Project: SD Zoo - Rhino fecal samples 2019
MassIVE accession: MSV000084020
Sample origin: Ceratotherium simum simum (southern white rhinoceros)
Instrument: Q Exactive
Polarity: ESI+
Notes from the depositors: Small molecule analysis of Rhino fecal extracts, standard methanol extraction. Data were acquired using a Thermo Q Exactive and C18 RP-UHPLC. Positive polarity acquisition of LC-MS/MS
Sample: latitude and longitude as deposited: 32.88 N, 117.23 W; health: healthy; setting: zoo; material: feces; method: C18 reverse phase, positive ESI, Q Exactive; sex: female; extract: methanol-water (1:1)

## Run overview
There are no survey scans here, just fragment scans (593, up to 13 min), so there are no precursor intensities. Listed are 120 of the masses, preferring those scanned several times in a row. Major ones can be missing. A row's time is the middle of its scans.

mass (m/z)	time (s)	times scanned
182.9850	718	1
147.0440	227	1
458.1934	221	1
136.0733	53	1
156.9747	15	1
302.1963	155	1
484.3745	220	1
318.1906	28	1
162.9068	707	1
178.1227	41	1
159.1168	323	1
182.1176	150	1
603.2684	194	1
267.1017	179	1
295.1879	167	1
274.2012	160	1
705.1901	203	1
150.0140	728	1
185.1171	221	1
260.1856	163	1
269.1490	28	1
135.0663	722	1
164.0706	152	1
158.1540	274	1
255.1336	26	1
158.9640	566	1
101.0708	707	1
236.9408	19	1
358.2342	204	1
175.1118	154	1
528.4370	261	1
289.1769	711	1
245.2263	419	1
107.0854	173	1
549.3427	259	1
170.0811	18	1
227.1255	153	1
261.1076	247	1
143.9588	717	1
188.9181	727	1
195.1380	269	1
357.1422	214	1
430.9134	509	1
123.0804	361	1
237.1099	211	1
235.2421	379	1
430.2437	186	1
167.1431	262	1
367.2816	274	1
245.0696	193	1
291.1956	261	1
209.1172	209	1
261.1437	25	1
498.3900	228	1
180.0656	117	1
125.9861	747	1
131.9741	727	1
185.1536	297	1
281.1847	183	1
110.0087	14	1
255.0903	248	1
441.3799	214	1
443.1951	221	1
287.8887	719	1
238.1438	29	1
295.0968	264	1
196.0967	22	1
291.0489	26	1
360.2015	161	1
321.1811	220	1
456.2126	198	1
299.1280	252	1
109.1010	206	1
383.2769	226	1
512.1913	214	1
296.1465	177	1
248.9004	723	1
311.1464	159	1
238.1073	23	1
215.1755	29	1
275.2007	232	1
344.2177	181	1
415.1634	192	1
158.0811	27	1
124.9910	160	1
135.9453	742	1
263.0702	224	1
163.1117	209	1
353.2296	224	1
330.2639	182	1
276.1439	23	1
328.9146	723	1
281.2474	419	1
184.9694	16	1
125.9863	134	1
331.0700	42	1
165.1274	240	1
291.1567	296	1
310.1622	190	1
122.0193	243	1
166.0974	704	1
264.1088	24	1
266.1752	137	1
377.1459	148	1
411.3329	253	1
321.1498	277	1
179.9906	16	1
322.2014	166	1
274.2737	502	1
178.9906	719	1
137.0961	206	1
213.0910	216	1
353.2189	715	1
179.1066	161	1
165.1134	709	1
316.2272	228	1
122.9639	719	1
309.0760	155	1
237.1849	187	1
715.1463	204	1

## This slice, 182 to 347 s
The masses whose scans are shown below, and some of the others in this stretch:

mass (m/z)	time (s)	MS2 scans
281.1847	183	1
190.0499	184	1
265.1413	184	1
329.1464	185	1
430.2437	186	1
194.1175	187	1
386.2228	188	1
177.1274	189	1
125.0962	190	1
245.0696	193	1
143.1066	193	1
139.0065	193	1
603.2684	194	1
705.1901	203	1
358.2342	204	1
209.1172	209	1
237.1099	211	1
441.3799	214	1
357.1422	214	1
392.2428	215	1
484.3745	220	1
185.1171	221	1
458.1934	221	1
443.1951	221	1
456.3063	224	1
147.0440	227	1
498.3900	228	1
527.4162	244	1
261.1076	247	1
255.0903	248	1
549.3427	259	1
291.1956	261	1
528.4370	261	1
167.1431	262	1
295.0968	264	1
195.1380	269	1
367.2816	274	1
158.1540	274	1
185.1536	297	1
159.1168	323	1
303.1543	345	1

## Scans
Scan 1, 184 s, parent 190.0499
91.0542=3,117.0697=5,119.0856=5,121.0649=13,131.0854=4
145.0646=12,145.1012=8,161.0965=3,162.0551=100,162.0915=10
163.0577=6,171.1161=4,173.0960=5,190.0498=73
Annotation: Precursor loses CO to 162.0551. Ion C10H8NO3+, likely [M+H]+ of C10H7NO3; structure open. A better scan would help confirm this. (p = 0.85).
Chance of each structure for C10H7NO3 [M+H]+:
- 0.32 Kynurenic acid, O=C(O)c1cc(=O)c2ccccc2[nH]1
- 0.05 8-hydroxy-2-quinolinecarboxylic acid, O=C(O)c1ccc2cccc(O)c2n1
- 0.03 oxepino[4,5-b]pyridine-3-carboxylic acid, O=C(O)c1cnc2c(c1)C=COC=C2
- 0.60 other

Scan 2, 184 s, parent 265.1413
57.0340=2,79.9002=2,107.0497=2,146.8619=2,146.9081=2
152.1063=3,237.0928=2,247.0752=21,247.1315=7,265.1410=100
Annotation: Precursor loses H2O to 247.1315. Low-mass fragments fit 57.0340 C3H5O+. No confident formula. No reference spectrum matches.

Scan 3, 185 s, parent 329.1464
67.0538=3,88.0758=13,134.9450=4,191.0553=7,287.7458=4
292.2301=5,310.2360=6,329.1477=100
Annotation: Ion C16H22N2NaO4+, likely [M+Na]+ of C16H22N2O4; structure open. A better scan would help confirm this. (p = 0.78).
Chance of each structure for C16H22N2O4 [M+Na]+:
- 0.17 inproquone, CCCOC1=C(N2CC2)C(=O)C(OCCC)=C(N2CC2)C1=O
- 0.83 other

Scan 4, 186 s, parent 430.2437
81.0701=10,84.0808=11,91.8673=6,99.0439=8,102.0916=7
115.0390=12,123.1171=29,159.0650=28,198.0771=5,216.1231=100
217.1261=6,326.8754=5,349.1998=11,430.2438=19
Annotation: Assigned ions: 216.1231 C10H18NO4+, 159.0650 C7H11O4+, 123.1171 C9H15+, 115.0390 C5H7O3+, 84.0808 C5H10N+, 81.0701 C6H9+. [M+H]+ of C21H35NO8, probably COC(=O)CCC(=O)OCCN1C(C)(C)CC(OC(=O)CCC(=O)OC)CC1(C)C. (p = 0.77). Likely class: Carboxylic acids and derivatives.
Chance of each structure for C21H35NO8 [M+H]+:
- 0.77 COC(=O)CCC(=O)OCCN1C(C)(C)CC(OC(=O)CCC(=O)OC)CC1(C)C
- 0.23 other

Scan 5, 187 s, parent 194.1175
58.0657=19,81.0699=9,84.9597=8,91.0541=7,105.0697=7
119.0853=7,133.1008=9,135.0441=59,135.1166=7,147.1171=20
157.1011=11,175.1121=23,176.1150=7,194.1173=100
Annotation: Precursor loses C3H9N to 135.0441, C2H5NO2 to 119.0853. Assigned ions: 135.0441 C8H7O2+, 58.0657 C3H8N+. Ion C11H16NO2+, likely [M]+ of C11H16NO2; structure open. (p = 0.82).
Chance of each structure for C11H16NO2 [M]+:
- 0.44 (4-carboxyphenyl)methyl-trimethylazanium, C[N+](C)(C)Cc1ccc(C(=O)O)cc1
- 0.15 (3-carboxyphenyl)methyl-trimethylazanium, C[N+](C)(C)Cc1cccc(C(=O)O)c1
- 0.41 other

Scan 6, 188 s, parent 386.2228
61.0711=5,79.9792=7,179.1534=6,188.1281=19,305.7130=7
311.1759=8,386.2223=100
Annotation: Ion formula probably C25H28N3O+. A better scan would help confirm this.

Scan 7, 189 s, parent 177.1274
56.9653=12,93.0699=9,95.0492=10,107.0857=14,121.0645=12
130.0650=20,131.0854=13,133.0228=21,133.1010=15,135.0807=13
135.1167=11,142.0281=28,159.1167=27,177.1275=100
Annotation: Precursor loses H2O to 159.1167, C3H6 to 135.0807, C2H6O to 131.0854, C4H8 to 121.0645. Fragments: 159.1167 C12H15+, 135.0807 C9H11O+, 133.1010 C10H13+, 131.0854 C10H11+, 121.0645 C8H9O+, 107.0857 C8H11+. Composition C12H17O+; not identified further. (p = 0.99)

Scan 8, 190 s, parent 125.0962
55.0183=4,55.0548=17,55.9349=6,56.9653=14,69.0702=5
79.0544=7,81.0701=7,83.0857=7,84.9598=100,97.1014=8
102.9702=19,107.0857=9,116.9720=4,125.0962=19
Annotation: Peaks explained: 107.0857 C8H11+, 55.0548 C4H7+. Ion C8H13O+, likely [M+H]+ of C8H12O; structure open. Much of the strong signal is not assigned to this ion.

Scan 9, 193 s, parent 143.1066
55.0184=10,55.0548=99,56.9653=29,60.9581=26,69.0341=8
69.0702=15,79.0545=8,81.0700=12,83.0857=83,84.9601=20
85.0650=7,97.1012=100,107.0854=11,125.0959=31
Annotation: Precursor loses H2O to 125.0959, 2 H2O to 107.0854, CH2O2 to 97.1012, C2H4O2 to 83.0857. Fragment formulas: 125.0959 C8H13O+, 97.1012 C7H13+, 83.0857 C6H11+, 55.0548 C4H7+. [M+H]+ of C8H14O2; a weak lead is gamma-Octanolactone, CCCCC1CCC(=O)O1 or something close to it. (p = 0.65). Likely class: Lactones.
Chance of each structure for C8H14O2 [M+H]+:
- 0.48 gamma-Octanolactone, CCCCC1CCC(=O)O1
- 0.17 CCCC1CCCC(=O)O1
- 0.35 other

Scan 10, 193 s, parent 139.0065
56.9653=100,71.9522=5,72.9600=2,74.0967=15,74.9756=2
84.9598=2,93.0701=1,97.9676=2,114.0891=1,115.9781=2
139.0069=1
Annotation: Likely inorganic or metal-containing ion. (p = 0.80)

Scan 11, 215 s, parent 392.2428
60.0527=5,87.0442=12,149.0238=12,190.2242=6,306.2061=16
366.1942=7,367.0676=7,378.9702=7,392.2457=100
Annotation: Fragment formulas: 306.2061 C18H28NO3+, 87.0442 C4H7O2+. Ion formula probably C22H34NO5+. (p = 0.83)

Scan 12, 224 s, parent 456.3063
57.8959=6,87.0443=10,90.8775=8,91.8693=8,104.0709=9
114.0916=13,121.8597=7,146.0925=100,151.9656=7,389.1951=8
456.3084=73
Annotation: Low-mass fragments fit 146.0925 C5H12N3O2+, 114.0916 C6H12NO+, 104.0709 C4H10NO2+, 87.0443 C4H7O2+. Tentative formulas, best first: C23H42N3O6+, score 0.30. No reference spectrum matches.

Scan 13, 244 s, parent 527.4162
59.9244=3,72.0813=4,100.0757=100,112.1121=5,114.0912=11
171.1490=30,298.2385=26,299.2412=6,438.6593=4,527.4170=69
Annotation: Low-mass fragments fit 171.1490 C9H19N2O+, 114.0912 C6H12NO+, 112.1121 C7H14N+, 100.0757 C5H10NO+. Tentative formulas, best first: C28H55N4O5+, score 0.45. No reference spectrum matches.

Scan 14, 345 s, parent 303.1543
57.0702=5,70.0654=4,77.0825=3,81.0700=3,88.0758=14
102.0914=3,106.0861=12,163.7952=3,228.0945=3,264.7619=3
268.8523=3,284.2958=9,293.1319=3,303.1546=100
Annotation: Low-mass fragments fit 106.0861 C4H12NO2+, 102.0914 C5H12NO+, 88.0758 C4H10NO+, 70.0654 C4H8N+, 57.0702 C4H9+. No confident formula. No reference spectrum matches.

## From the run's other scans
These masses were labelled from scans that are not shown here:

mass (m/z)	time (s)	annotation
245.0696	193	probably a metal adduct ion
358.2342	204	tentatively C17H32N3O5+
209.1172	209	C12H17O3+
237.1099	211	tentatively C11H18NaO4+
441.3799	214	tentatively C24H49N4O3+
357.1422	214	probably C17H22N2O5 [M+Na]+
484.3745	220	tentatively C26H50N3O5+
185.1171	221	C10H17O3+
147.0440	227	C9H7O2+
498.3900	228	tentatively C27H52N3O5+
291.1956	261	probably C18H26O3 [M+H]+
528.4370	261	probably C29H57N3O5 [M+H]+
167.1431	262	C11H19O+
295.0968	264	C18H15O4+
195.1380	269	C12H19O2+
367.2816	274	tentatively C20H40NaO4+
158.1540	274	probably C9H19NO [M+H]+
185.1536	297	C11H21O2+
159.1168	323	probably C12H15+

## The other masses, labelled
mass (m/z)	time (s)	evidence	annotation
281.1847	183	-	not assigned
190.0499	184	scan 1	probably C10H7NO3 [M+H]+
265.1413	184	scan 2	not assigned
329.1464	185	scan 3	probably C16H22N2O4 [M+Na]+
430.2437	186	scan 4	likely COC(=O)CCC(=O)OCCN1C(C)(C)CC(OC(=O)CCC(=O)OC)CC1(C)C, C21H35NO8 [M+H]+, usually a lab contaminant
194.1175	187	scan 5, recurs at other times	probably C11H16NO2 [M]+ (perhaps background, or a peak's tail)
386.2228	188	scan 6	tentatively C25H28N3O+
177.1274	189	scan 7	C12H17O+
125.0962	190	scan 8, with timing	probably [M+H-H2O]+ of the molecule that gives 143.1066 (tentatively gamma-Octanolactone or an isomer)
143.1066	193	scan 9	tentatively gamma-Octanolactone or an isomer, C8H14O2 [M+H]+
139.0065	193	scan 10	probably an inorganic or metal-containing ion
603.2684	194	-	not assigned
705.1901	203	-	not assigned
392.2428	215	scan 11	tentatively C22H34NO5+
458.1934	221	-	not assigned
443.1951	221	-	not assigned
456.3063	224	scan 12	not assigned
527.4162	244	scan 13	not assigned
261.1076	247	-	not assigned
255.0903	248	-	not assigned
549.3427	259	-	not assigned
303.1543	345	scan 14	not assigned

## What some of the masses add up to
- At 193 s, 2 masses probably come from one molecule, tentatively gamma-Octanolactone or an isomer (C8H14O2): 143.1066 [M+H]+ and 125.0962 [M+H-H2O]+.